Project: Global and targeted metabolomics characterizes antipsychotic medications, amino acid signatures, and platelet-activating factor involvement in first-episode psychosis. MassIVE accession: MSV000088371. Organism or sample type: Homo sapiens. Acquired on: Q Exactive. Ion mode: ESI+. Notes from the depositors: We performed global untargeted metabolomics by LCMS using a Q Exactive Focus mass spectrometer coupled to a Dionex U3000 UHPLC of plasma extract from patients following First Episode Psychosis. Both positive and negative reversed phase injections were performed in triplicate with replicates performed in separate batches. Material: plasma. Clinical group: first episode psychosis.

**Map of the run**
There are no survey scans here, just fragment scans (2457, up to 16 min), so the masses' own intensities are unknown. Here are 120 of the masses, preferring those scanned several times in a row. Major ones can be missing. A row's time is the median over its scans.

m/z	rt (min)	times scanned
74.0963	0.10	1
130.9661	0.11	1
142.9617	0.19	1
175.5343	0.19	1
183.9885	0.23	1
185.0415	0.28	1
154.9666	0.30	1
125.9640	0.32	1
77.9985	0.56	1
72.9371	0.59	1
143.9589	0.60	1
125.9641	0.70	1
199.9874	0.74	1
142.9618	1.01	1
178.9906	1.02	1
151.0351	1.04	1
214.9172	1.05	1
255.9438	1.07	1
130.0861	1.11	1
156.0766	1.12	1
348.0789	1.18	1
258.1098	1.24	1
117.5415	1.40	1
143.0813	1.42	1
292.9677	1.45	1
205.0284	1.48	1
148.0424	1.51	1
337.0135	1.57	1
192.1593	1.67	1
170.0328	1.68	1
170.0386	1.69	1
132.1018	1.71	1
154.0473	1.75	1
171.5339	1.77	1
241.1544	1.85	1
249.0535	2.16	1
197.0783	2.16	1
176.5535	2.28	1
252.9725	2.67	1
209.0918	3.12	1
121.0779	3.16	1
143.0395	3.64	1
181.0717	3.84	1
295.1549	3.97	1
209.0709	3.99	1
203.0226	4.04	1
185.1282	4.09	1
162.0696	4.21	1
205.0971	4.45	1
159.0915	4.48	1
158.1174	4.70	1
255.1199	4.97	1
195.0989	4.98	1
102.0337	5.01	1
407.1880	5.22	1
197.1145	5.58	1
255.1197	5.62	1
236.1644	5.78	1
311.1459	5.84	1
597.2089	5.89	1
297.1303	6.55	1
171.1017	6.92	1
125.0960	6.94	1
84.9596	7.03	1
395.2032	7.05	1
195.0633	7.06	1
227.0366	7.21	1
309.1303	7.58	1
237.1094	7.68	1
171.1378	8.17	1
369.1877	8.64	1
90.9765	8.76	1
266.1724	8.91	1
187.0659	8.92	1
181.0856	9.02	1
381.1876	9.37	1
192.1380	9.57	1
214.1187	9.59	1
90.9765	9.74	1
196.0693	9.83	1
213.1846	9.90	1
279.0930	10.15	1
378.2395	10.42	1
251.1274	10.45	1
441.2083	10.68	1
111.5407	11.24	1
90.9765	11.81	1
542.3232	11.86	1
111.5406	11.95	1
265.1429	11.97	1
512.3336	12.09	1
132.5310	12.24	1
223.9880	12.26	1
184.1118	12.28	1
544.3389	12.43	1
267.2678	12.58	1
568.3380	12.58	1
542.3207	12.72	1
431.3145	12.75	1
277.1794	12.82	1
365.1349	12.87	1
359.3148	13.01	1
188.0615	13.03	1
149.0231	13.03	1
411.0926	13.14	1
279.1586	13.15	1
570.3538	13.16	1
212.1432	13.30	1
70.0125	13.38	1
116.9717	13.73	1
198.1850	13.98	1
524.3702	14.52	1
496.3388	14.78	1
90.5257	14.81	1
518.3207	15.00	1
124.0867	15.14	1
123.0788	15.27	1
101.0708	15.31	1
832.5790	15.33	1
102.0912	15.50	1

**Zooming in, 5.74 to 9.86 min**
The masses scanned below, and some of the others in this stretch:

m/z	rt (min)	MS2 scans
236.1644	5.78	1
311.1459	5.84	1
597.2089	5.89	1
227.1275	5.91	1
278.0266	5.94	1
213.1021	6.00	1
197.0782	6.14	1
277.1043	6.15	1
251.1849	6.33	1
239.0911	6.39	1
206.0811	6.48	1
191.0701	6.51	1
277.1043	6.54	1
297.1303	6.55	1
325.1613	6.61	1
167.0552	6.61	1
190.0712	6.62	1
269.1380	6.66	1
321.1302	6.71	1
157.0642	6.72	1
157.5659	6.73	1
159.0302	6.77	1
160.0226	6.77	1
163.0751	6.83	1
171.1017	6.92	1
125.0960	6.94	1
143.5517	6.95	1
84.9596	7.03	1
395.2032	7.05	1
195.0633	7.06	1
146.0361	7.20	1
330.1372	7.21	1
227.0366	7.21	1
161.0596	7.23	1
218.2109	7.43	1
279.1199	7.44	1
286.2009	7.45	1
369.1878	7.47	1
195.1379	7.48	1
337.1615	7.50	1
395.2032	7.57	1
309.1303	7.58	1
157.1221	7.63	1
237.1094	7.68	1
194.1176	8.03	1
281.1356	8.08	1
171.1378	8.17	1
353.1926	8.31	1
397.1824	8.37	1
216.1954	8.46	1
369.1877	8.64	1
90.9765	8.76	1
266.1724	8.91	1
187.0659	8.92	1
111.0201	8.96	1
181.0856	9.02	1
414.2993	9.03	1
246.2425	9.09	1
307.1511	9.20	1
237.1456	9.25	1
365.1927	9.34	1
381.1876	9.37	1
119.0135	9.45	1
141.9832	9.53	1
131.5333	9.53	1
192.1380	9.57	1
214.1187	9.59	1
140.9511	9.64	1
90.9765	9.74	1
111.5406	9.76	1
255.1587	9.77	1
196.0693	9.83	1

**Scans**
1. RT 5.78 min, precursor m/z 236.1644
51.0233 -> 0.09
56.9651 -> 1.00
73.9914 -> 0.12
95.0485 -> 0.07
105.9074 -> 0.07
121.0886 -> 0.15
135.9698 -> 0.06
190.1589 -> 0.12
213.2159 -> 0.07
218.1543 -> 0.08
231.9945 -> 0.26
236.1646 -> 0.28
C14H22NO2+; most likely C14H21NO2 as [M+H]+. No structure assigned. Some main peaks are unassigned, so the spectrum may be mixed.

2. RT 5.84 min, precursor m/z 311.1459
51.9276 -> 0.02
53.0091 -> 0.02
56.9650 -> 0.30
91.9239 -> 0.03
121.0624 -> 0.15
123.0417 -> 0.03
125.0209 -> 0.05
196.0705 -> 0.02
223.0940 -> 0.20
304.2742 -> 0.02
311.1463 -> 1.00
Best ion formula, uncertain: C14H24NaO6+. Estimated probability 0.50.
Ranked candidates for C14H24O6 [M+Na]+: dipropan-2-yl 3,3-dimethoxycyclobutane-1,1-dicarboxylate, COC1(OC)CC(C(=O)OC(C)C)(C(=O)OC(C)C)C1, p=0.42; not listed, p=0.58
Peak formulas, by exact mass: 121.0624 C6H10NaO+; 123.0417 C5H8NaO2+; 125.0209 C4H6NaO3+; 223.0940 C10H16NaO4+ (C4H8O2 lost); 311.1463 precursor

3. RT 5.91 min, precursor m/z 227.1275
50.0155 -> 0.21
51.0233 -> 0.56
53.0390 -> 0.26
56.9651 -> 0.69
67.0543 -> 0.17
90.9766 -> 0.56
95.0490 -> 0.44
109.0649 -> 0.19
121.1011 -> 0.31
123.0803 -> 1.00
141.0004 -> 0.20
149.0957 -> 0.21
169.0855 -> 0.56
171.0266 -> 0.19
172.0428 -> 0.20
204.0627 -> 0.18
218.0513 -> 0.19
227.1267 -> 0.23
C12H19O4+; most likely C12H18O4 as [M+H]+. No structure assigned. Estimated probability 0.91.
Peak formulas, by exact mass: 50.0155 C4H2+•; 51.0233 C4H3+; 53.0390 C4H5+; 67.0543 C5H7+; 95.0490 C6H7O+; 109.0649 C7H9O+; 121.1011 C9H13+; 123.0803 C8H11O+; 149.0957 C10H13O+ (C2H6O3 lost); 169.0855 C9H13O3+ (C3H6O lost); 227.1267 precursor

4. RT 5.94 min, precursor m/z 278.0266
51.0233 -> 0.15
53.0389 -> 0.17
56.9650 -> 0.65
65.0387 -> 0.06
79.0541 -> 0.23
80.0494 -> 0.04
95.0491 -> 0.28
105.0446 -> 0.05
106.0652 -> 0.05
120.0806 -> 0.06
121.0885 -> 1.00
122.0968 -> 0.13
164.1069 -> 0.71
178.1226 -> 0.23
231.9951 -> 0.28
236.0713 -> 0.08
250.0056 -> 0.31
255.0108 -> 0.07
By mass alone: 95.0491 C6H7O+, 65.0387 C5H5+, 53.0389 C4H5+, 51.0233 C4H3+.

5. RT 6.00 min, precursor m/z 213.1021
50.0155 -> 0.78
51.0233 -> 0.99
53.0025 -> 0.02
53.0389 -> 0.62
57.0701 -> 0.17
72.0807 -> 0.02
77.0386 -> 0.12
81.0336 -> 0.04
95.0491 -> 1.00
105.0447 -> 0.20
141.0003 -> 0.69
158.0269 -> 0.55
Best ion formula, uncertain: C13H13N2O+. Estimated probability 0.51.
Ranked candidates for C13H12N2O [M+H]+: 1,3-Diphenylurea, O=C(Nc1ccccc1)Nc1ccccc1, p=0.23; not listed, p=0.77
Peak formulas, by exact mass: 50.0155 C4H2+•; 51.0233 C4H3+; 53.0389 C4H5+; 77.0386 C6H5+; 95.0491 C6H7O+; 105.0447 C6H5N2+

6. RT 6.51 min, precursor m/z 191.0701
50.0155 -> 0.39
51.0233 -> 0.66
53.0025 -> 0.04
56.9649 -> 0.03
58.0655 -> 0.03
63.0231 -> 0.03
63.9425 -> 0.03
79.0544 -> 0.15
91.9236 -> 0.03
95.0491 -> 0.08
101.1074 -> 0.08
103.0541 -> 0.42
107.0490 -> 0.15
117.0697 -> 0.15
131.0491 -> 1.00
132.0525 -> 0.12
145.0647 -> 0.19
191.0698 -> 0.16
Ion formula C11H11O3+; adduct and structure open. Estimated probability 0.96.
Peak formulas, by exact mass: 50.0155 C4H2+•; 51.0233 C4H3+; 79.0544 C6H7+; 95.0491 C6H7O+ (C5H4O2 lost); 103.0541 C8H7+ (C3H4O3 lost); 107.0490 C7H7O+ (C4H4O2 lost); 117.0697 C9H9+ (C2H2O3 lost); 131.0491 C9H7O+ (C2H4O2 lost); 145.0647 C10H9O+ (CH2O2 lost); 191.0698 precursor

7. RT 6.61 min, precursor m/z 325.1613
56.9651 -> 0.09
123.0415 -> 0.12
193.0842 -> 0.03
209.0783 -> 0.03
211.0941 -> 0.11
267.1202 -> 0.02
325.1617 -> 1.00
Best ion formula, uncertain: C15H26NaO6+. Estimated probability 0.76.
Peak formulas, by exact mass: 123.0415 C5H8NaO2+; 193.0842 C9H14NaO3+; 209.0783 C9H14NaO4+; 211.0941 C9H16NaO4+; 267.1202 C12H20NaO5+ (C3H6O lost); 325.1617 precursor

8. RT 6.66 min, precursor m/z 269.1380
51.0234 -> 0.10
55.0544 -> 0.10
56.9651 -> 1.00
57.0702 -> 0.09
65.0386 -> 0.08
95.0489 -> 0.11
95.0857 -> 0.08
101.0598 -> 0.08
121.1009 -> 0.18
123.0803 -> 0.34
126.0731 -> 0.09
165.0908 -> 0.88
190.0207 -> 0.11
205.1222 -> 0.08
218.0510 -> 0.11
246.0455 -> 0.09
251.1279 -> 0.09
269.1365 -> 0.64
Best ion formula, uncertain: C14H21O5+. Estimated probability 0.52.
Peak formulas, by exact mass: 51.0234 C4H3+; 55.0544 C4H7+; 57.0702 C4H9+; 65.0386 C5H5+; 95.0489 C6H7O+; 95.0857 C7H11+; 101.0598 C5H9O2+; 121.1009 C9H13+; 123.0803 C8H11O+; 165.0908 C10H13O2+; 205.1222 C13H17O2+ (CH2O2 + H2O lost); 251.1279 C14H19O4+ (H2O lost); 269.1365 precursor

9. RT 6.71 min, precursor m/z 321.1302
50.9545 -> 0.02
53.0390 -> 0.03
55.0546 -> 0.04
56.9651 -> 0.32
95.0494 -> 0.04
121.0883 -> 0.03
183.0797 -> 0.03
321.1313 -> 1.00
By mass alone: 95.0494 C6H7O+, 55.0546 C4H7+, 53.0390 C4H5+.

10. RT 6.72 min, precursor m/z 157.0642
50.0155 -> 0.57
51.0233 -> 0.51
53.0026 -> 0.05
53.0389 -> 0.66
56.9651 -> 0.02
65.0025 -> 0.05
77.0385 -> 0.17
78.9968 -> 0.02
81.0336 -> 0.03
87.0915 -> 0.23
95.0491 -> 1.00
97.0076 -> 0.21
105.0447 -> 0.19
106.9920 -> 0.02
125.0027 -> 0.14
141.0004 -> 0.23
Formula only (level 4): ion C11H9O+; adduct uncertain.
Peak formulas, by exact mass: 50.0155 C4H2+•; 51.0233 C4H3+; 53.0026 C3HO+; 53.0389 C4H5+; 65.0025 C4HO+ (C7H8 lost); 77.0385 C6H5+ (C5H4O lost)

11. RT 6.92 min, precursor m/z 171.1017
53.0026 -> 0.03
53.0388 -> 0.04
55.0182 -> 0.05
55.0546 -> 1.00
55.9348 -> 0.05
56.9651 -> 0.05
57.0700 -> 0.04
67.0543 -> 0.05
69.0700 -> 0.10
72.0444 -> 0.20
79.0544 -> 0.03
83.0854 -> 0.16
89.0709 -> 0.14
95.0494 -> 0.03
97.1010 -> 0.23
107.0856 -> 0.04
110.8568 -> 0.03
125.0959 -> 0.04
Best ion formula, uncertain: C9H15O3+. Estimated probability 0.69.
Peak formulas, by exact mass: 55.0182 C3H3O+; 55.0546 C4H7+; 67.0543 C5H7+; 69.0700 C5H9+; 83.0854 C6H11+ (C3H4O3 lost); 97.1010 C7H13+ (C2H2O3 lost); 107.0856 C8H11+ (CH2O2 + H2O lost); 125.0959 C8H13O+ (CH2O2 lost)

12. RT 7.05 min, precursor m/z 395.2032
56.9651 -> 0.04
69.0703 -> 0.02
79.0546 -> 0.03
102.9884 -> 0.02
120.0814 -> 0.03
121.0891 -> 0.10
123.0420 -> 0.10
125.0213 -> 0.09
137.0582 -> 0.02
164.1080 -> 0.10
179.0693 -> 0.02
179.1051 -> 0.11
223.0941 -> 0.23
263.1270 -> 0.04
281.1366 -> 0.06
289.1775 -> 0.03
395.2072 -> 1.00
By mass alone: 120.0814 C8H10N+, 79.0546 C6H7+, 69.0703 C5H9+.

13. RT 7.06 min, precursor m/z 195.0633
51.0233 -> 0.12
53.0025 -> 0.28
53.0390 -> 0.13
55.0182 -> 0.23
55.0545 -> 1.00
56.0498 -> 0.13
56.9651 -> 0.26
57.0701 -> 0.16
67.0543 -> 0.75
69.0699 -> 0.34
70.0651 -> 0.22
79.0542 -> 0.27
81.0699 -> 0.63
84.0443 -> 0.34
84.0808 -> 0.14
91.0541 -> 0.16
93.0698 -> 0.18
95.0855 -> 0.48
By mass alone: 95.0855 C7H11+, 93.0698 C7H9+, 91.0541 C7H7+, 84.0443 C4H6NO+, 81.0699 C6H9+, 79.0542 C6H7+, 69.0699 C5H9+, 67.0543 C5H7+, 57.0701 C4H9+, 56.0498 C3H6N+, 55.0545 C4H7+, 55.0182 C3H3O+, 53.0390 C4H5+, 51.0233 C4H3+. Possible markers: 91.0541 (benzyl or tropylium), 84.0443 (glutamate or glutamine fragment).

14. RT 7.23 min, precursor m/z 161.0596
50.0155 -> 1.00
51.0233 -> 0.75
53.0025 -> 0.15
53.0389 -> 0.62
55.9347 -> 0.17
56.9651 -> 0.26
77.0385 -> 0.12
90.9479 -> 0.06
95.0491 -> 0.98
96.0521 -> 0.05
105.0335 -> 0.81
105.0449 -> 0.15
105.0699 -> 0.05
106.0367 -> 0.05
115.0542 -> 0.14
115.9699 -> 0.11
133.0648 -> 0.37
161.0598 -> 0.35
Ion formula C10H9O2+; adduct and structure open. Estimated probability 1.00.
Peak formulas, by exact mass: 50.0155 C4H2+•; 51.0233 C4H3+; 53.0025 C3HO+; 53.0389 C4H5+; 77.0385 C6H5+ (C4H4O2 lost); 95.0491 C6H7O+ (C4H2O lost); 105.0335 C7H5O+ (C3H4O lost); 105.0699 C8H9+ (C2O2 lost); 115.0542 C9H7+ (CH2O2 lost); 133.0648 C9H9O+ (CO lost); 161.0598 precursor

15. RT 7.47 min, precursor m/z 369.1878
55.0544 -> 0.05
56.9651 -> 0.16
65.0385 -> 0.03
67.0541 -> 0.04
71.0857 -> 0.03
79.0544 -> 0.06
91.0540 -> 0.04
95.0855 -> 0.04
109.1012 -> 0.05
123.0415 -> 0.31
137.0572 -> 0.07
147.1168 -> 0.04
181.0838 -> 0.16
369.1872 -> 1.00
By mass alone: 147.1168 C11H15+, 109.1012 C8H13+, 95.0855 C7H11+, 91.0540 C7H7+, 79.0544 C6H7+, 71.0857 C5H11+, 67.0541 C5H7+, 65.0385 C5H5+, 55.0544 C4H7+.

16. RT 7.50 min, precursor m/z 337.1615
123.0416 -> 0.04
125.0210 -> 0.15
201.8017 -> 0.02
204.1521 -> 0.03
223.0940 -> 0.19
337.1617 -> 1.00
Ion formula C16H26NaO6+; adduct and structure open. Estimated probability 0.95.
Peak formulas, by exact mass: 123.0416 C5H8NaO2+; 125.0210 C4H6NaO3+; 223.0940 C10H16NaO4+; 337.1617 precursor

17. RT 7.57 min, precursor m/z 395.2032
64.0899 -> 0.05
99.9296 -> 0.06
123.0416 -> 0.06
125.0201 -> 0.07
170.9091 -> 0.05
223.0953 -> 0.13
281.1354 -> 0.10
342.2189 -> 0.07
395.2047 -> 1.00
Best ion formula, uncertain: C19H32NaO7+. Estimated probability 0.72.
Ranked candidates for C19H32O7 [M+Na]+: Myriaporone 3, CC=CC(C)C1OC1(C)C(O)C(CO)C(=O)C1COC(O)(CC)CC1O, p=0.42; CC=CC(C)C1OC1(C)C(O)C(CO)C(=O)C(CO)C(O)CC(=O)CC, p=0.03; not listed, p=0.55
Peak formulas, by exact mass: 123.0416 C5H8NaO2+; 125.0201 C4H6NaO3+; 223.0953 C12H15O4+; 281.1354 C13H22NaO5+; 395.2047 precursor

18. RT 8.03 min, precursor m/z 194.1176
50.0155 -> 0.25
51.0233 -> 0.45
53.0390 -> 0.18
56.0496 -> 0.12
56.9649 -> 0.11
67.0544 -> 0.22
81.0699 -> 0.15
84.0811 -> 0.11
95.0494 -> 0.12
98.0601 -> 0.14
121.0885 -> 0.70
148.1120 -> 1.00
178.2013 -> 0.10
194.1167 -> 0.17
C11H16NO2+; most likely C11H15NO2 as [M+H]+. No structure assigned. Estimated probability 0.90. Class: Carboxylic acids and derivatives.
Ranked candidates for C11H15NO2 [M+H]+: 2-(2,6-dimethylanilino)propanoic acid, Cc1cccc(C)c1NC(C)C(=O)O, p=0.11; 2-(3,5-dimethylanilino)propanoic acid, Cc1cc(C)cc(NC(C)C(=O)O)c1, p=0.05; not listed, p=0.84
Peak formulas, by exact mass: 50.0155 C4H2+•; 51.0233 C4H3+; 53.0390 C4H5+; 56.0496 C3H6N+; 67.0544 C5H7+; 81.0699 C6H9+; 84.0811 C5H10N+; 95.0494 C6H7O+ (C5H9NO lost); 98.0601 C5H8NO+ (C6H8O lost); 121.0885 C8H11N+•; 148.1120 C10H14N+ (CH2O2 lost); 194.1167 precursor

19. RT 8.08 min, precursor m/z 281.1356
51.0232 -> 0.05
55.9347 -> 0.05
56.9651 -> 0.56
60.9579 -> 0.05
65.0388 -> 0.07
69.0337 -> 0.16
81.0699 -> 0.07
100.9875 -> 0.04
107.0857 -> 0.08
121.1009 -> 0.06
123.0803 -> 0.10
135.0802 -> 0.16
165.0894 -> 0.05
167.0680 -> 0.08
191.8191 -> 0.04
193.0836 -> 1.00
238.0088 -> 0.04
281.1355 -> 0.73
By mass alone: 121.1009 C9H13+, 107.0857 C8H11+, 81.0699 C6H9+, 69.0337 C4H5O+, 65.0388 C5H5+, 51.0232 C4H3+.

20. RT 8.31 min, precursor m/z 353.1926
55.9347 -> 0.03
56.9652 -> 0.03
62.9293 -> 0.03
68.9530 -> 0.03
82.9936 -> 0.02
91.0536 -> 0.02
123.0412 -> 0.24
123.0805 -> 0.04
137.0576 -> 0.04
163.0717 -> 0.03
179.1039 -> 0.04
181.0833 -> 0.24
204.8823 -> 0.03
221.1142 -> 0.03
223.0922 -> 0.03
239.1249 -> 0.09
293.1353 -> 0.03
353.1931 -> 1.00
Best ion formula, uncertain: C17H30NaO6+. Estimated probability 0.65.
Peak formulas, by exact mass: 91.0536 C7H7+; 123.0412 C5H8NaO2+; 123.0805 C8H11O+; 137.0576 C6H10NaO2+; 179.1039 C9H16NaO2+; 181.0833 C8H14NaO3+; 221.1142 C11H18NaO3+; 239.1249 C11H20NaO4+; 293.1353 C14H22NaO5+ (C3H8O lost); 353.1931 precursor

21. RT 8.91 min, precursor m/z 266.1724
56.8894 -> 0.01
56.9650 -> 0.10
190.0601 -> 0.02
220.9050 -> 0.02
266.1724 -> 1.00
Best ion formula, uncertain: C13H25NNaO3+. Another ion of the same compound would help confirm this.

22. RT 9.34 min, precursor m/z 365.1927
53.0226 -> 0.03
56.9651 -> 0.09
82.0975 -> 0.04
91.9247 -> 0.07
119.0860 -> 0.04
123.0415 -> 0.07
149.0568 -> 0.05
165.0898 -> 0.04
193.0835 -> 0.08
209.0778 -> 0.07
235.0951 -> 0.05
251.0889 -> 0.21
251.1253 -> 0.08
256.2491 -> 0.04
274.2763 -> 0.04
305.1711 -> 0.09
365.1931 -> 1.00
Best ion formula, uncertain: C18H30NaO6+. Estimated probability 0.81.
Peak formulas, by exact mass: 119.0860 C9H11+; 123.0415 C5H8NaO2+; 149.0568 C7H10NaO2+; 193.0835 C9H14NaO3+; 209.0778 C9H14NaO4+; 235.0951 C11H16NaO4+; 251.0889 C11H16NaO5+; 251.1253 C12H20NaO4+; 305.1711 C16H26NaO4+ (C2H4O2 lost); 365.1931 precursor

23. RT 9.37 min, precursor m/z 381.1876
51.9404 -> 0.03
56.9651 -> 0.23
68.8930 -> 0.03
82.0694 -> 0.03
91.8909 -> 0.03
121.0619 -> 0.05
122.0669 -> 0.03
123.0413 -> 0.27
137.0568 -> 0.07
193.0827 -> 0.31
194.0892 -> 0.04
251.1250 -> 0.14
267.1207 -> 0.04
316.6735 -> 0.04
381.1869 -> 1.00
Best ion formula, uncertain: C18H30NaO7+. Estimated probability 0.61.
Peak formulas, by exact mass: 121.0619 C6H10NaO+; 123.0413 C5H8NaO2+; 137.0568 C6H10NaO2+; 193.0827 C9H14NaO3+; 251.1250 C12H20NaO4+; 267.1207 C12H20NaO5+; 381.1869 precursor

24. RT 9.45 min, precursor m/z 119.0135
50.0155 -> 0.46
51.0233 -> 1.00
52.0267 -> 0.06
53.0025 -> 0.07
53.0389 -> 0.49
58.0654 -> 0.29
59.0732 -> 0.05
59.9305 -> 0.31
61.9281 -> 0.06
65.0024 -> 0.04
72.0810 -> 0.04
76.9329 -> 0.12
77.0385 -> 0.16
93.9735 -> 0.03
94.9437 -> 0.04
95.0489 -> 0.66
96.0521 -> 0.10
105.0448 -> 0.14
By mass alone: 53.0389 C4H5+.

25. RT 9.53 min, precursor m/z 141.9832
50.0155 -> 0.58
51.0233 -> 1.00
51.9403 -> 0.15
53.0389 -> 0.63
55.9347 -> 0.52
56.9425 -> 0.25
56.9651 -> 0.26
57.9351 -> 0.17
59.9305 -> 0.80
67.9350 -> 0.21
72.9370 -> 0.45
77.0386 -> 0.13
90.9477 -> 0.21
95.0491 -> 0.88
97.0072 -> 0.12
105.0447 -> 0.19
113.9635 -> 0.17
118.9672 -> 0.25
Unknown.

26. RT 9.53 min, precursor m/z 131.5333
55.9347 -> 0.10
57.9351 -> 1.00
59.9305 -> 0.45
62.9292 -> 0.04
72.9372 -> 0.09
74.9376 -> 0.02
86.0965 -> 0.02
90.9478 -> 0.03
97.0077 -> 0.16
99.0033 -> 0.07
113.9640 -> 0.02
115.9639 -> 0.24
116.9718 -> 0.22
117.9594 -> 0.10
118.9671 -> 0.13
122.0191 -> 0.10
Likely inorganic or metal-containing ion. Estimated probability 0.80.

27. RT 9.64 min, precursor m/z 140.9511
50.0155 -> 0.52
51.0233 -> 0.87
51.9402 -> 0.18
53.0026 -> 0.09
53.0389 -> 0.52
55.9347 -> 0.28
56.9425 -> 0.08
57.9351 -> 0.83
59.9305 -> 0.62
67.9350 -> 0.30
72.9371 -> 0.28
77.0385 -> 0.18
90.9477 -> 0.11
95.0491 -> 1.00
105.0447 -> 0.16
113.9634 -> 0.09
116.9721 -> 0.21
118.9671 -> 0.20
Not annotated.

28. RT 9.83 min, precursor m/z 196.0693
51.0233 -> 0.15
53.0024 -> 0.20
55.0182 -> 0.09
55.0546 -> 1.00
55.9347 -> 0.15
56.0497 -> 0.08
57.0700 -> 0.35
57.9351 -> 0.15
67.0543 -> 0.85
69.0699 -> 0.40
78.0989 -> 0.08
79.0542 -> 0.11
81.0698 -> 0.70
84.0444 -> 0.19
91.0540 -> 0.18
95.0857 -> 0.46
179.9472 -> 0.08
By mass alone: 84.0444 C4H6NO+, 56.0497 C3H6N+, 55.0182 C3H3O+. Possible markers: 84.0444 (glutamate or glutamine fragment).

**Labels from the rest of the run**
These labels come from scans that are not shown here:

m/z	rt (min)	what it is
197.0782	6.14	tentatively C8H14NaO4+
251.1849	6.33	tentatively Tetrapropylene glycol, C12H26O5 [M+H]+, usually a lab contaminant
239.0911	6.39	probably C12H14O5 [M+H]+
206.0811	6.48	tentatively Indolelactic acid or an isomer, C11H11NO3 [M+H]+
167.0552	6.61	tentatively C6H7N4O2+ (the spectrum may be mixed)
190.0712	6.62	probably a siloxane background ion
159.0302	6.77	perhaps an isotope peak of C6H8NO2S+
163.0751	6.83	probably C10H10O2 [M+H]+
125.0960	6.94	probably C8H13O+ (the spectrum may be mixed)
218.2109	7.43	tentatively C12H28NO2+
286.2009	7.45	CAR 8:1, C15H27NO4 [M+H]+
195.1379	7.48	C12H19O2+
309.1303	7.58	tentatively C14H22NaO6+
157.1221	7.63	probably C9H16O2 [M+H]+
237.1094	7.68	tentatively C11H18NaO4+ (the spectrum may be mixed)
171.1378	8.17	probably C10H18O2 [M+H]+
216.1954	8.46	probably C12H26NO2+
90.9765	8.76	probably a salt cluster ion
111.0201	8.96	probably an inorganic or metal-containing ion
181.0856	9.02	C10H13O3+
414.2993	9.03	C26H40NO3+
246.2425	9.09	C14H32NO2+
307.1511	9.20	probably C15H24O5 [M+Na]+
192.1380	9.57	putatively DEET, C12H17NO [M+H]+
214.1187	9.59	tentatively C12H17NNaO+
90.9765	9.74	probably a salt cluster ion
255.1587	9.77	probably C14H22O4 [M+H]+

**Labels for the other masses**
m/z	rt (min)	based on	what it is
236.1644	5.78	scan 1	probably C14H21NO2 [M+H]+ (the spectrum may be mixed)
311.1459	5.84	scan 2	tentatively C14H24NaO6+
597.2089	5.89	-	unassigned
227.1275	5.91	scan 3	probably C12H18O4 [M+H]+
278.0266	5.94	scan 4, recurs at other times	unassigned (perhaps background, or a peak's tail)
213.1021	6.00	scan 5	tentatively C13H13N2O+
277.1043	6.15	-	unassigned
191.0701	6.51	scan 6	C11H11O3+
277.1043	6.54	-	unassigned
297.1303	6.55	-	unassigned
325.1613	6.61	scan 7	tentatively C15H26NaO6+
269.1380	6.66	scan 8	tentatively C14H21O5+
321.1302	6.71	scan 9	unassigned
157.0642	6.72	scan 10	C11H9O+
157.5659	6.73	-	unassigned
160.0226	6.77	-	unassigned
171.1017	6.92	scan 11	tentatively C9H15O3+
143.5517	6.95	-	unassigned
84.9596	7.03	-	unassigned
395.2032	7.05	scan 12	unassigned
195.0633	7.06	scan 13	unassigned
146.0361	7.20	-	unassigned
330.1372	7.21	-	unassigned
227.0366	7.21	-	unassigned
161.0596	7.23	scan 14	C10H9O2+
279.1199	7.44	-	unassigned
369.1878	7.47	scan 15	unassigned
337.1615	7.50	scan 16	C16H26NaO6+
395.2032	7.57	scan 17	tentatively C19H32NaO7+
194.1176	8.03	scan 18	probably C11H15NO2 [M+H]+
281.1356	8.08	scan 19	unassigned
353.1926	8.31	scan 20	tentatively C17H30NaO6+
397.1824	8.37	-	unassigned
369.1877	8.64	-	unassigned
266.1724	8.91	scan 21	tentatively C13H25NNaO3+
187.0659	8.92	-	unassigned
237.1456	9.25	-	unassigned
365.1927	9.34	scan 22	tentatively C18H30NaO6+
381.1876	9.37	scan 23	tentatively C18H30NaO7+
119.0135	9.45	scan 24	unassigned
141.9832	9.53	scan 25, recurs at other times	unassigned (perhaps background, or a peak's tail)
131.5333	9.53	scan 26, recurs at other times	probably an inorganic or metal-containing ion (perhaps background, or a peak's tail)
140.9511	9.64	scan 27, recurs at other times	unassigned (perhaps background, or a peak's tail)
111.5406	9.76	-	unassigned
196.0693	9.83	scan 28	unassigned